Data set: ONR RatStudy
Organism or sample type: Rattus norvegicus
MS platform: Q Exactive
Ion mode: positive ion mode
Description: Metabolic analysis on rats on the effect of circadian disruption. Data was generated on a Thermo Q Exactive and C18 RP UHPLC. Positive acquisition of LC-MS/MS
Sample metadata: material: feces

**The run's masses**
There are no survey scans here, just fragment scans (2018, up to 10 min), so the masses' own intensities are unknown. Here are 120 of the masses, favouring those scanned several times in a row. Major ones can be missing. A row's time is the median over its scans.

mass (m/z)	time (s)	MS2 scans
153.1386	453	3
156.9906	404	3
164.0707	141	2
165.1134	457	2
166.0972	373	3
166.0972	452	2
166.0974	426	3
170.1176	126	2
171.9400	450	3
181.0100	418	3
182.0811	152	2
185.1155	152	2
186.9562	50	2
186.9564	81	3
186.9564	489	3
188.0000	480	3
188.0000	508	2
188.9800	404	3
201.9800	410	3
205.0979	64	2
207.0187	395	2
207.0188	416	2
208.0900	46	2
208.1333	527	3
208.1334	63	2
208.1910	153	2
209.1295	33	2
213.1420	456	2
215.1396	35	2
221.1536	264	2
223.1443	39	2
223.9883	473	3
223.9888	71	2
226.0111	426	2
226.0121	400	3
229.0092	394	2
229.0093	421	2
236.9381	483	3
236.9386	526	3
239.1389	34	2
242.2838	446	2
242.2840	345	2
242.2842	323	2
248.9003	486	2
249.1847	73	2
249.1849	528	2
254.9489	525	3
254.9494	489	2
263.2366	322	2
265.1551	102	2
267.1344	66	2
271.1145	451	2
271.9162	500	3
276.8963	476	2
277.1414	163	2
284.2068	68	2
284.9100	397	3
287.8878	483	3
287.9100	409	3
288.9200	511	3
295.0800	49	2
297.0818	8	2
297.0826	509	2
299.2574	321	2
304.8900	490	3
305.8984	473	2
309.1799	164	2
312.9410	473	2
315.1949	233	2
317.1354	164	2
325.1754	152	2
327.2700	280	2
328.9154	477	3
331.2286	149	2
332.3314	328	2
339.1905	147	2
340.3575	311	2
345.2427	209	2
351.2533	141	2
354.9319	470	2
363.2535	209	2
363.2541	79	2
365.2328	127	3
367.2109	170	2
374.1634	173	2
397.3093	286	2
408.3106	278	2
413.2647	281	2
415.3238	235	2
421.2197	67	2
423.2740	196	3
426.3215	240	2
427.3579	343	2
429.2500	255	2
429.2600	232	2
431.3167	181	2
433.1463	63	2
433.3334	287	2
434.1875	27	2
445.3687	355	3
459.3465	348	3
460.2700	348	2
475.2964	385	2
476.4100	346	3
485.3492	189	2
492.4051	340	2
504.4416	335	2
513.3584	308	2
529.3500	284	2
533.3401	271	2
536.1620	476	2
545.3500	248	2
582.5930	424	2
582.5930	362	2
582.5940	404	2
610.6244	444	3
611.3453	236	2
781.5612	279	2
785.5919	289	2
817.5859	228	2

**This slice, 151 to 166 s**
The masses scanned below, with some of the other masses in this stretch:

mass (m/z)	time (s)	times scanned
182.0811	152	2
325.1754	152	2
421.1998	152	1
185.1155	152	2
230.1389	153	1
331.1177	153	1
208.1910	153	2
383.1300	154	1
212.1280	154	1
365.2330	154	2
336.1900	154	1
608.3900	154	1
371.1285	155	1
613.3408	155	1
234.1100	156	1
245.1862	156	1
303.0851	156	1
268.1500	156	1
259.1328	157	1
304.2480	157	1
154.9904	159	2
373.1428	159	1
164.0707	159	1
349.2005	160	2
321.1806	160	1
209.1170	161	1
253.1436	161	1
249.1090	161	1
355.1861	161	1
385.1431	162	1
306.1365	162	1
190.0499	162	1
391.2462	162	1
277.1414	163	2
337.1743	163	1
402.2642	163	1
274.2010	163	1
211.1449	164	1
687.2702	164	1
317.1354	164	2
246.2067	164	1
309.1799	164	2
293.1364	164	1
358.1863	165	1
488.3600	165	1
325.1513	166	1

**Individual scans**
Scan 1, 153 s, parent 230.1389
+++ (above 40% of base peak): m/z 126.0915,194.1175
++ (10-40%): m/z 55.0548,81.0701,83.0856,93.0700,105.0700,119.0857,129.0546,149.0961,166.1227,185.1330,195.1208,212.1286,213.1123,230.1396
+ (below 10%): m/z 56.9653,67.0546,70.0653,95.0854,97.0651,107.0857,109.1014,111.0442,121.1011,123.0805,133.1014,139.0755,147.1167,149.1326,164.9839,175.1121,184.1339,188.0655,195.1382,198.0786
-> C11H20NO4+; most likely C11H19NO4 as [M+H]+. No structure assigned. Confidence 0.82.
Fragment ions: m/z 55.0548 C4H7+; m/z 67.0546 C5H7+; m/z 70.0653 C4H8N+; m/z 81.0701 C6H9+; m/z 83.0856 C6H11+; m/z 93.0700 C7H9+; m/z 95.0854 C7H11+; m/z 97.0651 C6H9O+; m/z 105.0700 C8H9+; m/z 107.0857 C8H11+; m/z 109.1014 C8H13+; m/z 111.0442 C6H7O2+; m/z 119.0857 C9H11+; m/z 121.1011 C9H13+; m/z 123.0805 C8H11O+; m/z 126.0915 C7H12NO+; m/z 129.0546 C6H9O3+; m/z 133.1014 C10H13+; m/z 139.0755 C8H11O2+ (loss of C3H9NO2); m/z 149.0961 C10H13O+; m/z 166.1227 C10H16NO+ (loss of CH2O2 + H2O); m/z 184.1339 C10H18NO2+ (loss of CH2O2); m/z 194.1175 C11H16NO2+ (loss of 2 H2O); m/z 212.1286 C11H18NO3+ (loss of H2O); m/z 213.1123 C11H17O4+ (loss of NH3); m/z 230.1396 precursor
Structure candidates for C11H19NO4 [M+H]+, most likely first: 2-amino-8-oxo-8-prop-2-enoxyoctanoic acid, C=CCOC(=O)CCCCCC(N)C(=O)O, p=0.08; 7-(prop-2-enoxycarbonylamino)heptanoic acid, C=CCOC(=O)NCCCCCCC(=O)O, p=0.03; none of these, p=0.89

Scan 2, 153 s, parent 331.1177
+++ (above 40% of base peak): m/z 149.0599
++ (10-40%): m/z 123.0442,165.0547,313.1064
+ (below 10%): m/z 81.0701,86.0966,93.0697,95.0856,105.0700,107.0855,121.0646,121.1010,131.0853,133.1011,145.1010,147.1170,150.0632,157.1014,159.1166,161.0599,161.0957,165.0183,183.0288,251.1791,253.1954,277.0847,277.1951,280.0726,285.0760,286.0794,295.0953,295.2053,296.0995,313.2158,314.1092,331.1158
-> C18H19O6+; most likely C18H18O6 as [M+H]+. No structure assigned. Confidence 0.95. Likely class: Furanoid lignans.
Fragment ions: m/z 81.0701 C6H9+; m/z 123.0442 C7H7O2+; m/z 147.1170 C11H15+; m/z 149.0599 C9H9O2+; m/z 161.0599 C10H9O2+; m/z 165.0547 C9H9O3+; m/z 285.0760 C16H13O5+ (loss of C2H6O); m/z 295.0953 C18H15O4+ (loss of 2 H2O); m/z 313.1064 C18H17O5+ (loss of H2O); m/z 331.1158 precursor
Structure candidates for C18H18O6 [M+H]+, most likely first: 3,4-bis[(3,4-dihydroxyphenyl)methyl]oxolan-2-one, O=C1OCC(Cc2ccc(O)c(O)c2)C1Cc1ccc(O)c(O)c1, p=0.13; O=C1OCC(Cc2cc(O)cc(O)c2)C1Cc1cc(O)cc(O)c1 (in silico), p=0.06; none of these, p=0.81

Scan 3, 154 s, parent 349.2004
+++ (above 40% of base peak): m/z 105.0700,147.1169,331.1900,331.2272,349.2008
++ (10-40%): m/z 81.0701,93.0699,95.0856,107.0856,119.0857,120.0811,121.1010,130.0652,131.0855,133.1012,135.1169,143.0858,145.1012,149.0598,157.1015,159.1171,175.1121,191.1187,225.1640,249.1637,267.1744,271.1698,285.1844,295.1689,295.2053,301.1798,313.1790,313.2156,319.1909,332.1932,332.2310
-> Precursor ion composition C20H29O5+; no structure assigned.
Fragment ions: m/z 81.0701 C6H9+; m/z 93.0699 C7H9+; m/z 95.0856 C7H11+; m/z 105.0700 C8H9+; m/z 107.0856 C8H11+; m/z 119.0857 C9H11+; m/z 121.1010 C9H13+; m/z 131.0855 C10H11+; m/z 133.1012 C10H13+; m/z 135.1169 C10H15+; m/z 143.0858 C11H11+; m/z 145.1012 C11H13+; m/z 147.1169 C11H15+; m/z 149.0598 C9H9O2+; m/z 157.1015 C12H13+; m/z 159.1171 C12H15+; m/z 175.1121 C12H15O+; m/z 225.1640 C17H21+; m/z 249.1637 C19H21+; m/z 267.1744 C19H23O+; m/z 271.1698 C18H23O2+ (loss of C2H6O3); m/z 285.1844 C19H25O2+ (loss of CH2O2 + H2O); m/z 295.1689 C20H23O2+ (loss of 3 H2O); m/z 301.1798 C19H25O3+ (loss of CH4O2); m/z 313.1790 C20H25O3+ (loss of 2 H2O); m/z 319.1909 C19H27O4+ (loss of CH2O); m/z 331.1900 C20H27O4+ (loss of H2O); m/z 349.2008 precursor

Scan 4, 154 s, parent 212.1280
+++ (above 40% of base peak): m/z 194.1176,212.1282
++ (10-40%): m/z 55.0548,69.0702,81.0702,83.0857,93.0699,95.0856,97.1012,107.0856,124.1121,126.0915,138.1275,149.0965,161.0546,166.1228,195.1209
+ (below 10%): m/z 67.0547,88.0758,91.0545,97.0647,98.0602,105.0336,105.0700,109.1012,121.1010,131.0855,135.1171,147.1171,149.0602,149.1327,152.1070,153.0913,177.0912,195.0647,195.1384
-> Appears at about the same time as scan 1, and the two masses fit one molecule, C11H19NO4, as [M+H]+ there and [M+H-H2O]+ here. That would make the ion C11H18NO3+.
Fragment ions: m/z 55.0548 C4H7+; m/z 67.0547 C5H7+; m/z 69.0702 C5H9+; m/z 81.0702 C6H9+; m/z 83.0857 C6H11+; m/z 88.0758 C4H10NO+; m/z 91.0545 C7H7+; m/z 93.0699 C7H9+; m/z 95.0856 C7H11+; m/z 97.0647 C6H9O+; m/z 97.1012 C7H13+; m/z 98.0602 C5H8NO+; m/z 105.0336 C7H5O+; m/z 105.0700 C8H9+; m/z 107.0856 C8H11+; m/z 109.1012 C8H13+; m/z 121.1010 C9H13+ (loss of C2H5NO3); m/z 124.1121 C8H14N+ (loss of C3H4O3); m/z 126.0915 C7H12NO+ (loss of C4H6O2); m/z 131.0855 C10H11+; m/z 135.1171 C10H15+ (loss of CH3NO3); m/z 138.1275 C9H16N+ (loss of C2H2O3); m/z 149.0602 C9H9O2+; m/z 149.0965 C10H13O+ (loss of CH5NO2); m/z 152.1070 C9H14NO+ (loss of C2H4O2); m/z 153.0913 C9H13O2+ (loss of C2H5NO); m/z 166.1228 C10H16NO+ (loss of CH2O2); m/z 177.0912 C11H13O2+ (loss of H2O + NH3); m/z 194.1176 C11H16NO2+ (loss of H2O); m/z 212.1282 precursor

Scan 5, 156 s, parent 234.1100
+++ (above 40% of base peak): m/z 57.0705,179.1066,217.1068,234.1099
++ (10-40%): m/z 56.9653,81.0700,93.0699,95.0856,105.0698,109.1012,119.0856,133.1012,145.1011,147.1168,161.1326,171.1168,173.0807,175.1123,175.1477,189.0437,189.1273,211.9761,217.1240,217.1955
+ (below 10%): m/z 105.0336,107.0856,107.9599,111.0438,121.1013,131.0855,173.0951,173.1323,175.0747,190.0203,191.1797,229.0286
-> Composition C11H17NNaO3+; not identified further. Another ion of the same compound would help confirm this. Confidence 0.97.
Fragment ions: m/z 57.0705 C4H9+; m/z 81.0700 C6H9+; m/z 93.0699 C7H9+; m/z 95.0856 C7H11+; m/z 105.0336 C7H5O+; m/z 105.0698 C8H9+; m/z 107.0856 C8H11+; m/z 109.1012 C8H13+; m/z 111.0438 C6H7O2+; m/z 119.0856 C9H11+; m/z 121.1013 C9H13+; m/z 131.0855 C10H11+; m/z 133.1012 C10H13+; m/z 145.1011 C11H13+; m/z 147.1168 C11H15+ (loss of H2NNaO3); m/z 173.0807 C9H12NNaO+•; m/z 175.0747 C11H11O2+; m/z 179.1066 C11H15O2+ (loss of H2NNaO); m/z 217.1068 C11H16NNaO2+•; m/z 234.1099 precursor

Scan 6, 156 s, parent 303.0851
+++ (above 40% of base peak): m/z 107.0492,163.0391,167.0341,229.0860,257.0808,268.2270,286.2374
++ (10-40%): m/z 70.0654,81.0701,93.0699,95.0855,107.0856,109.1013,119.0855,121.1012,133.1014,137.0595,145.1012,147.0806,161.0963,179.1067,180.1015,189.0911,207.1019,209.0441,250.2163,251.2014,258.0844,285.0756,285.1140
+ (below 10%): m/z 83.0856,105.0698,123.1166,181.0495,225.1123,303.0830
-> Neutral losses: H2O to 285.0756, CH2O2 to 257.0808, C2H2O3 to 229.0860. Fragments with one fitting formula: 145.1012 C11H13+, 133.1014 C10H13+, 121.1012 C9H13+, 119.0855 C9H11+, 109.1013 C8H13+, 107.0856 C8H11+, 105.0698 C8H9+, 95.0855 C7H11+, 93.0699 C7H9+, 83.0856 C6H11+, 81.0701 C6H9+, 70.0654 C4H8N+. No confident formula. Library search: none.

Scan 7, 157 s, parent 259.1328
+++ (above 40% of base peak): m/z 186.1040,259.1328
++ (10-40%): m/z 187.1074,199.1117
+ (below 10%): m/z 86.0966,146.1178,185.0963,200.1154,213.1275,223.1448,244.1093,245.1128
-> Composition C16H19O3+; not identified further. Confidence 0.99.
Fragment ions: m/z 186.1040 C13H14O+•; m/z 199.1117 C14H15O+ (loss of C2H4O2); m/z 259.1328 precursor

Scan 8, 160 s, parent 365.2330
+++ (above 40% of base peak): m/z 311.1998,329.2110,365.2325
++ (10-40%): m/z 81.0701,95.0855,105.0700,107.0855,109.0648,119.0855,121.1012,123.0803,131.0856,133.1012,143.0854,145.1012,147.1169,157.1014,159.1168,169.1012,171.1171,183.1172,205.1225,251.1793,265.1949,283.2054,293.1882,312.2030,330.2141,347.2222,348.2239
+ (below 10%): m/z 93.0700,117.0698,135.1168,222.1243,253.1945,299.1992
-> C21H33O5+; most likely C21H32O5 as [M+H]+. No structure assigned. Confidence 0.84.
Fragment ions: m/z 81.0701 C6H9+; m/z 93.0700 C7H9+; m/z 95.0855 C7H11+; m/z 105.0700 C8H9+; m/z 107.0855 C8H11+; m/z 109.0648 C7H9O+; m/z 117.0698 C9H9+; m/z 119.0855 C9H11+; m/z 121.1012 C9H13+; m/z 123.0803 C8H11O+; m/z 131.0856 C10H11+; m/z 133.1012 C10H13+; m/z 135.1168 C10H15+; m/z 143.0854 C11H11+; m/z 145.1012 C11H13+; m/z 147.1169 C11H15+; m/z 157.1014 C12H13+; m/z 159.1168 C12H15+; m/z 169.1012 C13H13+; m/z 171.1171 C13H15+; m/z 183.1172 C14H15+; m/z 205.1225 C13H17O2+; m/z 251.1793 C19H23+; m/z 253.1945 C19H25+; m/z 265.1949 C20H25+; m/z 283.2054 C20H27O+; m/z 293.1882 C21H25O+; m/z 299.1992 C20H27O2+; m/z 311.1998 C21H27O2+ (loss of 3 H2O); m/z 329.2110 C21H29O3+ (loss of 2 H2O); m/z 347.2222 C21H31O4+ (loss of H2O); m/z 365.2325 precursor
Structure candidates for C21H32O5 [M+H]+, most likely first: 3a,11b,21-Trihydroxy-20-oxo-5b-pregnan-18-al, CC12CCC(O)CC1CCC1C2C(O)CC2(C=O)C(C(=O)CO)CCC12, p=0.27; Tetrahydrocortisone, CC12CCC(O)CC1CCC1C2C(=O)CC2(C)C1CCC2(O)C(=O)CO, p=0.16; Tetrahydroaldosterone, CC12CCC(O)CC1CCC1C2C2CC3(C(O)O2)C(C(=O)CO)CCC13, p=0.05; none of these, p=0.52

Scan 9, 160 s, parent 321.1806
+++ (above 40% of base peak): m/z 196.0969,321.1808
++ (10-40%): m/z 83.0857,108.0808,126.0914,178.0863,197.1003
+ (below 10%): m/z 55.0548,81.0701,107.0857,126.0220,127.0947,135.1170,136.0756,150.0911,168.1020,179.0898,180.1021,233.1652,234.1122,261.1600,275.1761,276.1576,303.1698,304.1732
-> Best ion formula, uncertain: C17H25N2O4+. Confidence 0.81.
Fragment ions: m/z 55.0548 C4H7+; m/z 83.0857 C6H11+; m/z 108.0808 C7H10N+; m/z 126.0914 C7H12NO+; m/z 178.0863 C10H12NO2+; m/z 196.0969 C10H14NO3+; m/z 261.1600 C15H21N2O2+ (loss of C2H4O2); m/z 303.1698 C17H23N2O3+ (loss of H2O); m/z 321.1808 precursor

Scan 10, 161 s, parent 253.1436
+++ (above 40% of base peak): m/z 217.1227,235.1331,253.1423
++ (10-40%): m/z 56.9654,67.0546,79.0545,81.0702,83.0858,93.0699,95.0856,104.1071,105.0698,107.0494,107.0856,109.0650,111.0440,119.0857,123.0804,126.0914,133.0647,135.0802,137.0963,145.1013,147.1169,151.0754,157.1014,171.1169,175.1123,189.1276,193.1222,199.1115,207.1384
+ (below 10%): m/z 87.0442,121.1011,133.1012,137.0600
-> C14H21O4+; most likely C14H20O4 as [M+H]+. No structure assigned. Confidence 0.82.
Fragment ions: m/z 67.0546 C5H7+; m/z 79.0545 C6H7+; m/z 81.0702 C6H9+; m/z 83.0858 C6H11+; m/z 87.0442 C4H7O2+; m/z 93.0699 C7H9+; m/z 95.0856 C7H11+; m/z 105.0698 C8H9+; m/z 107.0494 C7H7O+; m/z 107.0856 C8H11+; m/z 109.0650 C7H9O+; m/z 111.0440 C6H7O2+; m/z 119.0857 C9H11+; m/z 121.1011 C9H13+; m/z 123.0804 C8H11O+; m/z 133.0647 C9H9O+; m/z 133.1012 C10H13+; m/z 135.0802 C9H11O+; m/z 137.0600 C8H9O2+; m/z 137.0963 C9H13O+; m/z 145.1013 C11H13+; m/z 147.1169 C11H15+; m/z 151.0754 C9H11O2+; m/z 157.1014 C12H13+; m/z 171.1169 C13H15+; m/z 175.1123 C12H15O+ (loss of C2H6O3); m/z 189.1276 C13H17O+ (loss of CH2O2 + H2O); m/z 193.1222 C12H17O2+ (loss of C2H4O2); m/z 199.1115 C14H15O+ (loss of 3 H2O); m/z 207.1384 C13H19O2+ (loss of CH2O2); m/z 217.1227 C14H17O2+ (loss of 2 H2O); m/z 235.1331 C14H19O3+ (loss of H2O); m/z 253.1423 precursor

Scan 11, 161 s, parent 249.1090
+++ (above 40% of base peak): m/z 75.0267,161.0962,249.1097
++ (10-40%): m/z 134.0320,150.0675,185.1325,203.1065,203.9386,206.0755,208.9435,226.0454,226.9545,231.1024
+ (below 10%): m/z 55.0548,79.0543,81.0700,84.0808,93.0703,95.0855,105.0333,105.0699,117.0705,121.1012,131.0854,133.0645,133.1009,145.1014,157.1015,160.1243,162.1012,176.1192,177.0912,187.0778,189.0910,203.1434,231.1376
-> Composition C12H18NaO4+; not identified further. Another ion of the same compound would help confirm this.

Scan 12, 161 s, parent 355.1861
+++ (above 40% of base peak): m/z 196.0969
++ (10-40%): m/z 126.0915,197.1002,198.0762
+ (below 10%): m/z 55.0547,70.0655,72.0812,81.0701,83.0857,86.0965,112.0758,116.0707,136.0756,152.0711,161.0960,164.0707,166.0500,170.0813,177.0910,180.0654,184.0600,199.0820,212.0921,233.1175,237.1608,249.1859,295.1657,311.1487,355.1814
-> Best ion formula, uncertain: C20H28NaO4+. Another ion of the same compound would help confirm this. Some main peaks are unassigned, so the spectrum may be mixed.

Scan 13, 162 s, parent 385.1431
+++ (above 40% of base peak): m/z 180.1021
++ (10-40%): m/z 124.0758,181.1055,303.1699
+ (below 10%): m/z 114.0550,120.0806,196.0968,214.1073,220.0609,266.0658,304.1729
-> Tentative formulas, best first: C17H25N2O6S+, score 0.29. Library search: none.

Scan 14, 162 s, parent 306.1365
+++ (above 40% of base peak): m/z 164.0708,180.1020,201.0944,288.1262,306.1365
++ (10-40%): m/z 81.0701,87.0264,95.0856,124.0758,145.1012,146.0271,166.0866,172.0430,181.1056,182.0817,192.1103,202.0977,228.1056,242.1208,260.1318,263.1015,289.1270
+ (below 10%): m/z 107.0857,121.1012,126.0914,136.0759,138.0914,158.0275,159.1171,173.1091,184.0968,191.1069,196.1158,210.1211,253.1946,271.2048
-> C13H24NO5S+; most likely C13H23NO5S as [M+H]+. No structure assigned. Confidence 0.92.
Fragment ions: m/z 81.0701 C6H9+; m/z 87.0264 C4H7S+; m/z 95.0856 C7H11+; m/z 107.0857 C8H11+; m/z 121.1012 C9H13+; m/z 124.0758 C7H10NO+; m/z 126.0914 C7H12NO+; m/z 136.0759 C8H10NO+; m/z 138.0914 C8H12NO+; m/z 145.1012 C11H13+; m/z 146.0271 C5H8NO2S+; m/z 158.0275 C6H8NO2S+; m/z 159.1171 C12H15+; m/z 164.0708 C9H10NO2+; m/z 166.0866 C9H12NO2+; m/z 172.0430 C7H10NO2S+; m/z 180.1020 C10H14NO2+; m/z 182.0817 C9H12NO3+; m/z 184.0968 C9H14NO3+; m/z 191.1069 C12H15O2+; m/z 196.1158 C11H18NS+; m/z 201.0944 C10H17O2S+; m/z 228.1056 C11H18NO2S+ (loss of C2H6O3); m/z 242.1208 C12H20NO2S+ (loss of CH2O2 + H2O); m/z 260.1318 C12H22NO3S+ (loss of CH2O2); m/z 288.1262 C13H22NO4S+ (loss of H2O); m/z 306.1365 precursor

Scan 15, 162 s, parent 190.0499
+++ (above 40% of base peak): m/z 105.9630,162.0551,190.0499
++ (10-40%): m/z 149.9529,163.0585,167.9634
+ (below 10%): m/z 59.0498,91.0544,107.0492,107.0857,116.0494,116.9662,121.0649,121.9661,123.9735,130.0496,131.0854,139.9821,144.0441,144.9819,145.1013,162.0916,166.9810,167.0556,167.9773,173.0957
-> Likely Kynurenic acid, O=C(O)c1cc(=O)c2ccccc2[nH]1 or a close isomer (C10H7NO3, [M+H]+).

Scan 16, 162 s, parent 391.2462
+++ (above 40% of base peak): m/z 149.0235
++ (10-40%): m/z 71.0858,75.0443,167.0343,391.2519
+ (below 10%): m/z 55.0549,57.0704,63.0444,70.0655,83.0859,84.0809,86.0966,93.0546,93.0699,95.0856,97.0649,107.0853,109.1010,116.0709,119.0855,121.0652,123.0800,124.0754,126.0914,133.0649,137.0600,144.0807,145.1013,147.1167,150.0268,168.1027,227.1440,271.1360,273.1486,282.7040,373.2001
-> Best ion formula, uncertain: C23H35O5+. A better scan would help confirm this. Confidence 0.77.
Fragment ions: m/z 57.0704 C4H9+; m/z 71.0858 C5H11+; m/z 75.0443 C3H7O2+; m/z 93.0546 C3H9O3+; m/z 133.0649 C9H9O+; m/z 137.0600 C8H9O2+; m/z 149.0235 C8H5O3+; m/z 167.0343 C8H7O4+; m/z 273.1486 C17H21O3+; m/z 391.2519 precursor

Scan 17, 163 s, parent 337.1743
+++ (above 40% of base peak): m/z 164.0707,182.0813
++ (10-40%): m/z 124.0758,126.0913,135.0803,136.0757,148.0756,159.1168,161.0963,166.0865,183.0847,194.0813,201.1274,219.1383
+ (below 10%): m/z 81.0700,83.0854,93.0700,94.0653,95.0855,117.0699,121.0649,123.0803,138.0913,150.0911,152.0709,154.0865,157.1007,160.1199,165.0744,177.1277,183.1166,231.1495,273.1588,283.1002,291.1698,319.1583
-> Tentative formulas, best first: C17H25N2O5+, score 0.61. Top candidate: [M+H]+ of C17H24N2O5. If C17H25N2O5+: fragments: 291.1698 C16H23N2O3+, 273.1588 C16H21N2O2+, 231.1495 C14H19N2O+, 219.1383 C14H19O2+, 201.1274 C14H17O+, 194.0813 C10H12NO3+, 183.1166 C14H15+, 182.0813 C9H12NO3+, 177.1277 C12H17O+, 166.0865 C9H12NO2+, 164.0707 C9H10NO2+, 161.0963 C11H13O+, 159.1168 C12H15+, 157.1007 C12H13+, 154.0865 C8H12NO2+, 152.0709 C8H10NO2+, 150.0911 C9H12NO+, 148.0756 C9H10NO+, 138.0913 C8H12NO+, 136.0757 C8H10NO+, 135.0803 C9H11O+, 126.0913 C7H12NO+, 124.0758 C7H10NO+, 123.0803 C8H11O+, 121.0649 C8H9O+, 117.0699 C9H9+, 95.0855 C7H11+, 94.0653 C6H8N+, 93.0700 C7H9+, 83.0854 C6H11+, 81.0700 C6H9+. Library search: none.

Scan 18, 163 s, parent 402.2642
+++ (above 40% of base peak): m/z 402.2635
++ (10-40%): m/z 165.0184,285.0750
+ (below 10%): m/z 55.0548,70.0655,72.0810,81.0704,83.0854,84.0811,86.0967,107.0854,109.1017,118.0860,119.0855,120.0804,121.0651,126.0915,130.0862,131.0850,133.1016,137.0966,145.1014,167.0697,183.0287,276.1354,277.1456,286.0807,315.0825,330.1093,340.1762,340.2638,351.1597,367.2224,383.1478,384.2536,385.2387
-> Best ion formula, uncertain: C24H36NO4+. A better scan would help confirm this. Confidence 0.80.
Fragment ions: m/z 55.0548 C4H7+; m/z 70.0655 C4H8N+; m/z 72.0810 C4H10N+; m/z 81.0704 C6H9+; m/z 83.0854 C6H11+; m/z 84.0811 C5H10N+; m/z 86.0967 C5H12N+; m/z 107.0854 C8H11+; m/z 109.1017 C8H13+; m/z 118.0860 C5H12NO2+; m/z 119.0855 C9H11+; m/z 120.0804 C8H10N+; m/z 121.0651 C8H9O+; m/z 126.0915 C7H12NO+; m/z 130.0862 C6H12NO2+; m/z 131.0850 C10H11+; m/z 133.1016 C10H13+; m/z 137.0966 C9H13O+; m/z 145.1014 C11H13+; m/z 165.0184 C8H5O4+; m/z 167.0697 C9H11O3+; m/z 340.2638 C23H34NO+ (loss of CH2O3); m/z 384.2536 C24H34NO3+ (loss of H2O); m/z 385.2387 C24H33O4+ (loss of NH3); m/z 402.2635 precursor
Structure candidates for C24H32O4 [M+NH4]+, most likely first: Resibufogenin, CC12CCC(O)CC1CCC1C2CCC2(C)C(c3ccc(=O)oc3)CC3OC312, p=0.19; none of these, p=0.81

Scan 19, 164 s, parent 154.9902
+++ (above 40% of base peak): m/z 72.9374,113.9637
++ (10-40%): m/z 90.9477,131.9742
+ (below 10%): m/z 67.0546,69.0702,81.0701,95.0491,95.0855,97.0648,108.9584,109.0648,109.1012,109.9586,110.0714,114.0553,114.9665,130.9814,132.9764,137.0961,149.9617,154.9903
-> Reads as inorganic or metal-containing ion. Confidence 0.80.

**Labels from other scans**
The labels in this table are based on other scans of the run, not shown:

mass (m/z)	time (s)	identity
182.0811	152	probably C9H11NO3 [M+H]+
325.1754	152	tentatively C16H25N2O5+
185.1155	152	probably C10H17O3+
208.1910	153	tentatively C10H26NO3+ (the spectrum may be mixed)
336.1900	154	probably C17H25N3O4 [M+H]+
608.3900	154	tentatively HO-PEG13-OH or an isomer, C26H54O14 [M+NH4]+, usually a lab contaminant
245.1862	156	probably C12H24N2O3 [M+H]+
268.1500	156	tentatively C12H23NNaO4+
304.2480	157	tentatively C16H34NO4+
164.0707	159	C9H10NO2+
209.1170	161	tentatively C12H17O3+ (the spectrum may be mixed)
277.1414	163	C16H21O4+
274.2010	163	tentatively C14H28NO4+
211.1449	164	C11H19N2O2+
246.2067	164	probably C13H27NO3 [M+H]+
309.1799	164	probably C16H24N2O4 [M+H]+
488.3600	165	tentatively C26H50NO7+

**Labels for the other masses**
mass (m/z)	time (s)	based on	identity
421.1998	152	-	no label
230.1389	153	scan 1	probably C11H19NO4 [M+H]+
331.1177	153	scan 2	probably C18H18O6 [M+H]+
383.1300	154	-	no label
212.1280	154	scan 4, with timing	probably [M+H-H2O]+ of the molecule that gives 230.1389 (C11H19NO4)
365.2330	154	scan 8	probably C21H32O5 [M+H]+
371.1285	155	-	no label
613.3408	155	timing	probably [M+Na]+ of the molecule that gives 608.3900 (tentatively HO-PEG13-OH or an isomer), usually a lab contaminant
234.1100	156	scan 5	probably C11H17NNaO3+
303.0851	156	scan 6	no label
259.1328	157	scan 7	C16H19O3+
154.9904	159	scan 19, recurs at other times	probably an inorganic or metal-containing ion (perhaps background, or a peak's tail)
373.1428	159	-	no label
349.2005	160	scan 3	C20H29O5+
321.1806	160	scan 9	tentatively C17H25N2O4+
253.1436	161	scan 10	probably C14H20O4 [M+H]+
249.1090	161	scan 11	probably C12H18NaO4+
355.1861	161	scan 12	tentatively C20H28NaO4+ (the spectrum may be mixed)
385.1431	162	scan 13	no label
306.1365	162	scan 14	probably C13H23NO5S [M+H]+
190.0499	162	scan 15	likely Kynurenic acid or an isomer, C10H7NO3 [M+H]+
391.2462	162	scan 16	tentatively C23H35O5+
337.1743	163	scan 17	no label
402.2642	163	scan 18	tentatively C24H36NO4+
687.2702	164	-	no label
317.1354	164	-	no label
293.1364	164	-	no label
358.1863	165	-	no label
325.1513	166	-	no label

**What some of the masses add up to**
- At 153 s, 2 masses probably come from one molecule, C11H19NO4: 230.1389 [M+H]+ and 212.1280 [M+H-H2O]+.
- At 154 s, 2 masses probably come from one molecule, tentatively HO-PEG13-OH or an isomer (C26H54O14), usually a lab contaminant: 608.3900 [M+NH4]+ and 613.3408 [M+Na]+.